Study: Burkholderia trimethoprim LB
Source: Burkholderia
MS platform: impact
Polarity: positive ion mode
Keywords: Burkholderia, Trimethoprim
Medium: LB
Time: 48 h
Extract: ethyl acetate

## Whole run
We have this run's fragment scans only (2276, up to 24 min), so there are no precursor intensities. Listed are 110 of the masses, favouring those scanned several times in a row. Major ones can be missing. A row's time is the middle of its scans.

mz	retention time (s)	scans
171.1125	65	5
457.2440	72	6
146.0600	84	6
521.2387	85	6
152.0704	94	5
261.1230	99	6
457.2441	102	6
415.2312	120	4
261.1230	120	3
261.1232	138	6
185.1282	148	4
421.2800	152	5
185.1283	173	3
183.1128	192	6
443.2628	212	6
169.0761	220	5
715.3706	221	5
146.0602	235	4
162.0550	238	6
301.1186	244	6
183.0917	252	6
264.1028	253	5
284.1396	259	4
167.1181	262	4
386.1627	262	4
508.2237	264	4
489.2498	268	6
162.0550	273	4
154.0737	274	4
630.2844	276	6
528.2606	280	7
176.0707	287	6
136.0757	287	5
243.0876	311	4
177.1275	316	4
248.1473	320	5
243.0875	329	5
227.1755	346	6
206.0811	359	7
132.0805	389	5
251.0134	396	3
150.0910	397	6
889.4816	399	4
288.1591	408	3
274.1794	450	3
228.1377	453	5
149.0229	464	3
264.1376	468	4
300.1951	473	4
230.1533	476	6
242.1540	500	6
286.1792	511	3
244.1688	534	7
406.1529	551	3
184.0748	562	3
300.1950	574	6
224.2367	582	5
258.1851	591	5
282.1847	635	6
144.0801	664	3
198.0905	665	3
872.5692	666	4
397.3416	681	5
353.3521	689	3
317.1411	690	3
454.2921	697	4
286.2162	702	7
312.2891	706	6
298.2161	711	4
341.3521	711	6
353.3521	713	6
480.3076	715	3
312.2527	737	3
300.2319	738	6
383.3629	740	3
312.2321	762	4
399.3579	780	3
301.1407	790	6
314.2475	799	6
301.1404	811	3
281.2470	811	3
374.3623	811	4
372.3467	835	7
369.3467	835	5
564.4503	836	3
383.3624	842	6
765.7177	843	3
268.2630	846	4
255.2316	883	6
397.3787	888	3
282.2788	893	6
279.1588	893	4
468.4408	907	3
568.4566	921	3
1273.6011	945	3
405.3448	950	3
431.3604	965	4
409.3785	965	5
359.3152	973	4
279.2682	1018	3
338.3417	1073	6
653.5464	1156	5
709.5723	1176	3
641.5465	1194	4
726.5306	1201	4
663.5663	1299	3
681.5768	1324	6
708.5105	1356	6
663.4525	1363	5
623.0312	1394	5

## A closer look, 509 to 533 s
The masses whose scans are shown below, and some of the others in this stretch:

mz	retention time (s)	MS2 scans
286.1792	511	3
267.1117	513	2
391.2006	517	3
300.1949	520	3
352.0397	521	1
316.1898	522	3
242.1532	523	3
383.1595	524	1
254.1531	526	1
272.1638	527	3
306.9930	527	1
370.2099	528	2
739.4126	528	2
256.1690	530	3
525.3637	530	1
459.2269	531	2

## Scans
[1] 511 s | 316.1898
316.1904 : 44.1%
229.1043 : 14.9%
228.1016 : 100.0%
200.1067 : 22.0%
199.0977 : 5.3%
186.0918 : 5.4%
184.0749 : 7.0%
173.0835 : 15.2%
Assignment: Ion C19H26NO3+, likely [M+H]+ of C19H25NO3; structure open.
Peaks: 173.0835 = C11H11NO+• | 184.0749 = C12H10NO+ | 186.0918 = C12H12NO+ | 200.1067 = C13H14NO+ | 228.1016 = C14H14NO2+ (C5H12O lost) | 316.1904 = C19H26NO3+ (precursor)

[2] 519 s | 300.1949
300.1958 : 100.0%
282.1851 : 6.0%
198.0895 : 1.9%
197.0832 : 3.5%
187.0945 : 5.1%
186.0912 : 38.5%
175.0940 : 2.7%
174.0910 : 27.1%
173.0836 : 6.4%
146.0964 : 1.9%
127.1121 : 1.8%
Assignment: Ion C19H26NO2+, likely [M+H]+ of C19H25NO2; structure open. Class: Quinolines and derivatives.
Chance of each structure for C19H25NO2 [M+H]+: 1-hydroxy-3-methyl-2-[(E)-non-2-enyl]quinolin-4-one, CCCCCCC=CCc1c(C)c(=O)c2ccccc2n1O, p=0.16 | 1-methyl-2-(8-oxononyl)quinolin-4-one, CC(=O)CCCCCCCc1cc(=O)c2ccccc2n1C, p=0.03 | CCCCCCC1OC1Cc1[nH]c2ccccc2c(=O)c1C (in silico), p=0.03 | none of these, p=0.78
Peaks: 127.1121 = C8H15O+ | 146.0964 = C10H12N+ | 173.0836 = C11H11NO+• | 174.0910 = C11H12NO+ | 186.0912 = C12H12NO+ | 282.1851 = C19H24NO+ (H2O lost) | 300.1958 = C19H26NO2+ (precursor)

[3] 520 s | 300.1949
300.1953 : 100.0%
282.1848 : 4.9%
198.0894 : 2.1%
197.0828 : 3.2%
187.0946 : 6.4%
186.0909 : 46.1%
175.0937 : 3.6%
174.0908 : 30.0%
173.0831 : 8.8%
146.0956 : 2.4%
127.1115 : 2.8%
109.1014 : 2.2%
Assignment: Ion C19H26NO2+, likely [M+H]+ of C19H25NO2; structure open. Class: Quinolines and derivatives.
Chance of each structure for C19H25NO2 [M+H]+: 1-hydroxy-3-methyl-2-[(E)-non-2-enyl]quinolin-4-one, CCCCCCC=CCc1c(C)c(=O)c2ccccc2n1O, p=0.16 | 1-methyl-2-(8-oxononyl)quinolin-4-one, CC(=O)CCCCCCCc1cc(=O)c2ccccc2n1C, p=0.03 | CCCCCCC1OC1Cc1[nH]c2ccccc2c(=O)c1C (in silico), p=0.03 | none of these, p=0.78
Peaks: 109.1014 = C8H13+ | 127.1115 = C8H15O+ | 146.0956 = C10H12N+ | 173.0831 = C11H11NO+• | 174.0908 = C11H12NO+ | 186.0909 = C12H12NO+ | 282.1848 = C19H24NO+ (H2O lost) | 300.1953 = C19H26NO2+ (precursor)

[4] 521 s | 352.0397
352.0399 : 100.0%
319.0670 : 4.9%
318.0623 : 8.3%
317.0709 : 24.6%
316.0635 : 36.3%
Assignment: Ion C19H12Cl2N3+, likely [M+H]+ of C19H11Cl2N3; structure open.
Chance of each structure for C19H11Cl2N3 [M+H]+: Cc1cc(-c2ccc(Cl)c(Cl)c2)n2c(nc3ccccc32)c1C#N, p=0.09 | Clc1ccc2[nH]cc(-c3nccc4c3[nH]c3ccc(Cl)cc34)c2c1 (in silico), p=0.09 | Clc1ccc2c(-c3nccc4c3[nH]c3ccc(Cl)cc34)c[nH]c2c1 (in silico), p=0.05 | none of these, p=0.77
Peaks: 316.0635 = C19H11ClN3+ (HCl lost) | 317.0709 = C19H12ClN3+• | 352.0399 = C19H12Cl2N3+ (precursor)

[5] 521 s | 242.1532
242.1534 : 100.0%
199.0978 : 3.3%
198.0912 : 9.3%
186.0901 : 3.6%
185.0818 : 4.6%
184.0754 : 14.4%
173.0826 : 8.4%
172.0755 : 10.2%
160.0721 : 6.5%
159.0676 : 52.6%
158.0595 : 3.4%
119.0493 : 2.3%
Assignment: Ion formula C16H20NO+; adduct and structure open. Class: Quinolines and derivatives.
Peaks: 119.0493 = C8H7O+ | 158.0595 = C10H8NO+ (C6H12 lost) | 159.0676 = C10H9NO+• | 172.0755 = C11H10NO+ (C5H10 lost) | 173.0826 = C11H11NO+• | 184.0754 = C12H10NO+ (C4H10 lost) | 186.0901 = C12H12NO+ (C4H8 lost) | 198.0912 = C13H12NO+ (C3H8 lost) | 242.1534 = C16H20NO+ (precursor)

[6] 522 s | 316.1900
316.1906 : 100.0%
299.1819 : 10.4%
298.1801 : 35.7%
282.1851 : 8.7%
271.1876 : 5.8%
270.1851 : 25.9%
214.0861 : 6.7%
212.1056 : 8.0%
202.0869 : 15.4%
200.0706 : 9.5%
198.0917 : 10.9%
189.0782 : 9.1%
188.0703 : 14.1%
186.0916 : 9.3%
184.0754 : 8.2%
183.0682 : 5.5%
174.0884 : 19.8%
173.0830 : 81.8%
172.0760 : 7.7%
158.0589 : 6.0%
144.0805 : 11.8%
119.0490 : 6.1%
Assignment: Ion C19H26NO3+, likely [M+H]+ of C19H25NO3; structure open. Class: Quinolines and derivatives.
Peaks: 119.0490 = C8H7O+ | 144.0805 = C10H10N+ | 172.0760 = C11H10NO+ | 173.0830 = C11H11NO+• | 184.0754 = C12H10NO+ | 186.0916 = C12H12NO+ | 188.0703 = C11H10NO2+ | 189.0782 = C11H11NO2+• | 198.0917 = C13H12NO+ | 200.0706 = C12H10NO2+ | 202.0869 = C12H12NO2+ | 212.1056 = C14H14NO+ | 214.0861 = C13H12NO2+ | 270.1851 = C18H24NO+ (CH2O2 lost) | 298.1801 = C19H24NO2+ (H2O lost) | 316.1906 = C19H26NO3+ (precursor)

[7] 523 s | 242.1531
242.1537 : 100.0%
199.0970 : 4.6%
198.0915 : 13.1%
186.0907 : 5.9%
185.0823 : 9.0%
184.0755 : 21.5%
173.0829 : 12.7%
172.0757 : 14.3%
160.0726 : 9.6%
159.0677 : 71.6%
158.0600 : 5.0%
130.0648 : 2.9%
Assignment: Putatively 2-(hept-2-en-1-yl)quinolin-4(1H)-one (C16H19NO, [M+H]+): CCCCC=CCc1cc(=O)c2ccccc2[nH]1. Belongs to Quinolines and derivatives.
Peaks: 130.0648 = C9H8N+ | 158.0600 = C10H8NO+ from *Cc1cc(=O)c2ccccc2[nH]1 | 159.0677 = C10H9NO+• | 172.0757 = C11H10NO+ (C5H10 lost) | 173.0829 = C11H11NO+• | 184.0755 = C12H10NO+ from *C=CCc1cc(=O)c2ccccc2[nH]1 | 185.0823 = C12H11NO+• | 186.0907 = C12H12NO+ from *C=CCc1cc(=O)c2ccccc2[nH]1 | 198.0915 = C13H12NO+ (C3H8 lost) | 242.1537 = C16H20NO+ (precursor)

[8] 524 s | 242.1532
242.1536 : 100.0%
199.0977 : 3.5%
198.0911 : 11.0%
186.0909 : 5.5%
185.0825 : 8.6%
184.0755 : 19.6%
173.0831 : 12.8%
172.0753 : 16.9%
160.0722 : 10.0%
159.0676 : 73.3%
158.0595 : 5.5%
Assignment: [M+H]+, C16H19NO, CCCCC=CCc1cc(=O)c2ccccc2[nH]1, 2-(hept-2-en-1-yl)quinolin-4(1H)-one [level 2]. Belongs to Quinolines and derivatives.
Peaks: 158.0595 = C10H8NO+ from *Cc1cc(=O)c2ccccc2[nH]1 | 159.0676 = C10H9NO+• | 172.0753 = C11H10NO+ (C5H10 lost) | 173.0831 = C11H11NO+• | 184.0755 = C12H10NO+ from *C=CCc1cc(=O)c2ccccc2[nH]1 | 185.0825 = C12H11NO+• | 186.0909 = C12H12NO+ from *C=CCc1cc(=O)c2ccccc2[nH]1 | 198.0911 = C13H12NO+ (C3H8 lost) | 242.1536 = C16H20NO+ (precursor)

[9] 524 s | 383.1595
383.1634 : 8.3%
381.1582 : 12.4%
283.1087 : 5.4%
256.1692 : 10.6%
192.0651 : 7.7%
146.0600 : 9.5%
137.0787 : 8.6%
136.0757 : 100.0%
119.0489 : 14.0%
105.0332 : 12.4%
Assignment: Tentative composition C21H23N2O5+.
Peaks: 105.0332 = C7H5O+ | 119.0489 = C8H7O+ | 136.0757 = C8H10NO+ | 146.0600 = C9H8NO+ | 192.0651 = C10H10NO3+ | 283.1087 = C16H15N2O3+

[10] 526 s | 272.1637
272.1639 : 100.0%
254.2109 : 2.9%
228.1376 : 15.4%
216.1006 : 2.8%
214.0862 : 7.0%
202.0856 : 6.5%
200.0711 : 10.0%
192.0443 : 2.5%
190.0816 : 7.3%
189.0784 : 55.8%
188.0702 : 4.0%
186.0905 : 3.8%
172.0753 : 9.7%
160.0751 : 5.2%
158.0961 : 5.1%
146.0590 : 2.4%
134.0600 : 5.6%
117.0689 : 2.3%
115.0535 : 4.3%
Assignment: Ion C17H22NO2+, likely [M+H]+ of C17H21NO2; structure open. Class: Quinolines and derivatives.
Peaks: 115.0535 = C9H7+ | 117.0689 = C9H9+ | 134.0600 = C8H8NO+ | 146.0590 = C9H8NO+ | 158.0961 = C11H12N+ | 160.0751 = C10H10NO+ | 172.0753 = C11H10NO+ | 186.0905 = C12H12NO+ (C5H10O lost) | 188.0702 = C11H10NO2+ (C6H12 lost) | 189.0784 = C11H11NO2+• | 200.0711 = C12H10NO2+ (C5H12 lost) | 202.0856 = C12H12NO2+ (C5H10 lost) | 214.0862 = C13H12NO2+ (C4H10 lost) | 216.1006 = C13H14NO2+ (C4H8 lost) | 228.1376 = C15H18NO+ (C2H4O lost) | 272.1639 = C17H22NO2+ (precursor)

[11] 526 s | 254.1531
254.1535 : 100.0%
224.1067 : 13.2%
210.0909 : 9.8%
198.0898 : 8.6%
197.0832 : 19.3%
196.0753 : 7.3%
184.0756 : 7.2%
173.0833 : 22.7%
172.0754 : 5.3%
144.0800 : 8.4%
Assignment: Formula C17H19NO ([M+H]+), rings plus double bonds: 9. No structure assigned.
Peaks: 144.0800 = C10H10N+ | 172.0754 = C11H10NO+ (C6H10 lost) | 173.0833 = C11H11NO+• | 184.0756 = C12H10NO+ (C5H10 lost) | 196.0753 = C13H10NO+ (C4H10 lost) | 197.0832 = C13H11NO+• | 210.0909 = C14H12NO+ (C3H8 lost) | 224.1067 = C15H14NO+ (C2H6 lost) | 254.1535 = C17H20NO+ (precursor)

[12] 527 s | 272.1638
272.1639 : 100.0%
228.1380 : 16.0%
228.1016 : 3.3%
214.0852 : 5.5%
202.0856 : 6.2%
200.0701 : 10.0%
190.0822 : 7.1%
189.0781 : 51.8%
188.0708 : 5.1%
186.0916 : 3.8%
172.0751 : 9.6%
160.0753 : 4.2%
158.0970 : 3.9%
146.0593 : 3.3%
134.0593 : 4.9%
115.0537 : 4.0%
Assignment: Ion C17H22NO2+, likely [M+H]+ of C17H21NO2; structure open. Class: Quinolines and derivatives.
Peaks: 115.0537 = C9H7+ | 134.0593 = C8H8NO+ | 146.0593 = C9H8NO+ | 158.0970 = C11H12N+ | 160.0753 = C10H10NO+ | 172.0751 = C11H10NO+ | 186.0916 = C12H12NO+ (C5H10O lost) | 188.0708 = C11H10NO2+ (C6H12 lost) | 189.0781 = C11H11NO2+• | 200.0701 = C12H10NO2+ (C5H12 lost) | 202.0856 = C12H12NO2+ (C5H10 lost) | 214.0852 = C13H12NO2+ (C4H10 lost) | 228.1016 = C14H14NO2+ (C3H8 lost) | 228.1380 = C15H18NO+ (C2H4O lost) | 272.1639 = C17H22NO2+ (precursor)

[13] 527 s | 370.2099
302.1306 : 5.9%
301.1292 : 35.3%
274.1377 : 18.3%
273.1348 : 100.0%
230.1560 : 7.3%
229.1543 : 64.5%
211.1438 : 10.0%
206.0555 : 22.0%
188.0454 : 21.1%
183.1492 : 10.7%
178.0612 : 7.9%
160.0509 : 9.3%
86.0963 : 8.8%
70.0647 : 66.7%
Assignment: By mass alone: 86.0963 C5H12N+, 70.0647 C4H8N+.

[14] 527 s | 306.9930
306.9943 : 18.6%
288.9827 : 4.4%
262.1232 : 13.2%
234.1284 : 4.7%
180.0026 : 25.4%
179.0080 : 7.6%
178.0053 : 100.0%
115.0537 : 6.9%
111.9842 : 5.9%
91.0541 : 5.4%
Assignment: [M+H]+ of C13H7ClN2O3S; a weak lead is O=C(O)c1csc(C(=O)c2c[nH]c3ccc(Cl)cc23)n1 or something close to it. Class: Indoles and derivatives.
Chance of each structure for C13H7ClN2O3S [M+H]+: O=C(O)c1csc(C(=O)c2c[nH]c3ccc(Cl)cc23)n1, p=0.35 | O=C(O)c1csc(C(=O)c2c[nH]c3cccc(Cl)c23)n1 (in silico), p=0.06 | O=C(O)c1csc(C(=O)c2c[nH]c3c(Cl)cccc23)n1 (in silico), p=0.04 | none of these, p=0.55
Peaks: 111.9842 = C4H2NOS+ | 115.0537 = C9H7+ | 178.0053 = C9H5ClNO+ | 288.9827 = C13H6ClN2O2S+ (H2O lost) | 306.9943 = C13H8ClN2O3S+ (precursor)

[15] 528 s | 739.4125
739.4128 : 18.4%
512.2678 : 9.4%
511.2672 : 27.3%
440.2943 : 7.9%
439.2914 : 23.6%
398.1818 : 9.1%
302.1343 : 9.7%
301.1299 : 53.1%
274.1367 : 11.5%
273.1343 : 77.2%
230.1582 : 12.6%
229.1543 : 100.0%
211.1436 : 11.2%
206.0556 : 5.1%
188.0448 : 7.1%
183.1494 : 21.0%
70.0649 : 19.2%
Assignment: Ion C37H55N8O8+, likely [M+H]+ of C37H54N8O8; structure open. Class: Carboxylic acids and derivatives.
Peaks: 70.0649 = C4H8N+ | 183.1494 = C10H19N2O+ | 188.0448 = C9H6N3O2+ | 206.0556 = C9H8N3O3+ | 211.1436 = C11H19N2O2+ | 229.1543 = C11H21N2O3+ | 301.1299 = C15H17N4O3+ | 739.4128 = C37H55N8O8+ (precursor)

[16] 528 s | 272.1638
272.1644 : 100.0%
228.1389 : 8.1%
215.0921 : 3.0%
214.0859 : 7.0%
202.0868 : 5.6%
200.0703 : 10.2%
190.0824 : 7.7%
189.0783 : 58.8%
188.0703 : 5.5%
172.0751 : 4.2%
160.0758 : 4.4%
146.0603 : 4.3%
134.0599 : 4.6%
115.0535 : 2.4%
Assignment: Ion C17H22NO2+, likely [M+H]+ of C17H21NO2; structure open. Class: Quinolines and derivatives.
Peaks: 115.0535 = C9H7+ | 134.0599 = C8H8NO+ | 146.0603 = C9H8NO+ | 160.0758 = C10H10NO+ | 172.0751 = C11H10NO+ | 188.0703 = C11H10NO2+ (C6H12 lost) | 189.0783 = C11H11NO2+• | 200.0703 = C12H10NO2+ (C5H12 lost) | 202.0868 = C12H12NO2+ (C5H10 lost) | 214.0859 = C13H12NO2+ (C4H10 lost) | 228.1389 = C15H18NO+ (C2H4O lost) | 272.1644 = C17H22NO2+ (precursor)

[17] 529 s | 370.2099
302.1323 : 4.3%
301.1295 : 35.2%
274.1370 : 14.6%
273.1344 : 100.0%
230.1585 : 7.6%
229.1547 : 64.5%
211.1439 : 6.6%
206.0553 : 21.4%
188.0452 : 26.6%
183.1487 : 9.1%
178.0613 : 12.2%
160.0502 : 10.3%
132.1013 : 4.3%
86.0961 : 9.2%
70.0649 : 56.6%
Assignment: By mass alone: 86.0961 C5H12N+, 70.0649 C4H8N+.

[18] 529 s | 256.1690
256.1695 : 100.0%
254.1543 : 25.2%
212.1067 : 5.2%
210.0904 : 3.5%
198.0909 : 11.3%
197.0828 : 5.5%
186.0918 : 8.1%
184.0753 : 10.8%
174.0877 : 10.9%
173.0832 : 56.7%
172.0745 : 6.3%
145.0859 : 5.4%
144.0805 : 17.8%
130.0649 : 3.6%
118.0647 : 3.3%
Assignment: Ion formula C17H22NO+; adduct and structure open. Class: Quinolines and derivatives.
Peaks: 118.0647 = C8H8N+ | 130.0649 = C9H8N+ | 144.0805 = C10H10N+ | 173.0832 = C11H11NO+• | 184.0753 = C12H10NO+ (C5H12 lost) | 186.0918 = C12H12NO+ (C5H10 lost) | 198.0909 = C13H12NO+ (C4H10 lost) | 212.1067 = C14H14NO+ (C3H8 lost) | 256.1695 = C17H22NO+ (precursor)

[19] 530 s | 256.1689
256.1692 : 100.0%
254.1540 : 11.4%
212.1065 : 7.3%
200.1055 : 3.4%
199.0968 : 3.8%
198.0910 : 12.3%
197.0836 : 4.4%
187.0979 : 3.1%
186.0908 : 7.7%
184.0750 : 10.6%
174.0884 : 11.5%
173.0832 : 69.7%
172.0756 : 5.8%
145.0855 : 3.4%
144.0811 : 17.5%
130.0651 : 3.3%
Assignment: Ion formula C17H22NO+; adduct and structure open. Class: Quinolines and derivatives.
Peaks: 130.0651 = C9H8N+ | 144.0811 = C10H10N+ | 172.0756 = C11H10NO+ (C6H12 lost) | 173.0832 = C11H11NO+• | 184.0750 = C12H10NO+ (C5H12 lost) | 186.0908 = C12H12NO+ (C5H10 lost) | 198.0910 = C13H12NO+ (C4H10 lost) | 212.1065 = C14H14NO+ (C3H8 lost) | 256.1692 = C17H22NO+ (precursor)

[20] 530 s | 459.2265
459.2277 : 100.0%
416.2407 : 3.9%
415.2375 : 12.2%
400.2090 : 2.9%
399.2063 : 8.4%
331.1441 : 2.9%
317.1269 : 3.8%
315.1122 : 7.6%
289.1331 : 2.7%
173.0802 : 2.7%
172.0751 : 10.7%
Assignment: Tentative composition C28H31N2O4+.
Peaks: 172.0751 = C11H10NO+ | 289.1331 = C19H17N2O+ | 315.1122 = C20H15N2O2+ | 317.1269 = C20H17N2O2+ | 331.1441 = C21H19N2O2+ | 399.2063 = C26H27N2O2+ (C2H4O2 lost) | 415.2375 = C27H31N2O2+ (CO2 lost) | 459.2277 = C28H31N2O4+ (precursor)

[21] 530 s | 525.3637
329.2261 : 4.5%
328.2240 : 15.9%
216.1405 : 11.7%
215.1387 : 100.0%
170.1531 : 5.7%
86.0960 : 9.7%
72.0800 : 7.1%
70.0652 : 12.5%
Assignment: Ion C27H49N4O6+, likely [M+H]+ of C27H48N4O6; structure open. Class: Polypeptides.
Peaks: 70.0652 = C4H8N+ | 72.0800 = C4H10N+ | 86.0960 = C5H12N+ | 170.1531 = C10H20NO+ | 215.1387 = C10H19N2O3+ | 328.2240 = C16H30N3O4+

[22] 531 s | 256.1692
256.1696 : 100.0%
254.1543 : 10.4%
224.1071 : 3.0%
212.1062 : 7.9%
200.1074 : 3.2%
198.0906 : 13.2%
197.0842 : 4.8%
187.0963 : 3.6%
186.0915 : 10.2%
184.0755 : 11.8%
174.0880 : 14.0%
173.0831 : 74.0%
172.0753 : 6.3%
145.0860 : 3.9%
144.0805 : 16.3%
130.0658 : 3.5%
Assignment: Ion formula C17H22NO+; adduct and structure open. Class: Quinolines and derivatives.
Peaks: 130.0658 = C9H8N+ | 144.0805 = C10H10N+ | 172.0753 = C11H10NO+ (C6H12 lost) | 173.0831 = C11H11NO+• | 184.0755 = C12H10NO+ (C5H12 lost) | 186.0915 = C12H12NO+ (C5H10 lost) | 198.0906 = C13H12NO+ (C4H10 lost) | 200.1074 = C13H14NO+ (C4H8 lost) | 212.1062 = C14H14NO+ (C3H8 lost) | 256.1696 = C17H22NO+ (precursor)

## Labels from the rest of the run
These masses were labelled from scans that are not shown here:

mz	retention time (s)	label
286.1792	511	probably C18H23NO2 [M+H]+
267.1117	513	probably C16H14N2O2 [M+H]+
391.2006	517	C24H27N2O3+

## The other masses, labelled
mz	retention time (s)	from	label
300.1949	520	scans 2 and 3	probably C19H25NO2 [M+H]+
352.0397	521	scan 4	probably C19H11Cl2N3 [M+H]+
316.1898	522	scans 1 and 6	probably C19H25NO3 [M+H]+
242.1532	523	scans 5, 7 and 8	putatively 2-(hept-2-en-1-yl)quinolin-4(1H)-one, C16H19NO [M+H]+
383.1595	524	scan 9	tentatively C21H23N2O5+
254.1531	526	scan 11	probably C17H19NO [M+H]+
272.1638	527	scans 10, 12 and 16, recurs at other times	probably C17H21NO2 [M+H]+ (perhaps background, or a peak's tail)
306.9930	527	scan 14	tentatively O=C(O)c1csc(C(=O)c2c[nH]c3ccc(Cl)cc23)n1 or an isomer, C13H7ClN2O3S [M+H]+
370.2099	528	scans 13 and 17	not assigned
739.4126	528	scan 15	probably C37H54N8O8 [M+H]+
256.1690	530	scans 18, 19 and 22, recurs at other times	C17H22NO+ (perhaps background, or a peak's tail)
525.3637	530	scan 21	probably C27H48N4O6 [M+H]+
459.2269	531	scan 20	tentatively C28H31N2O4+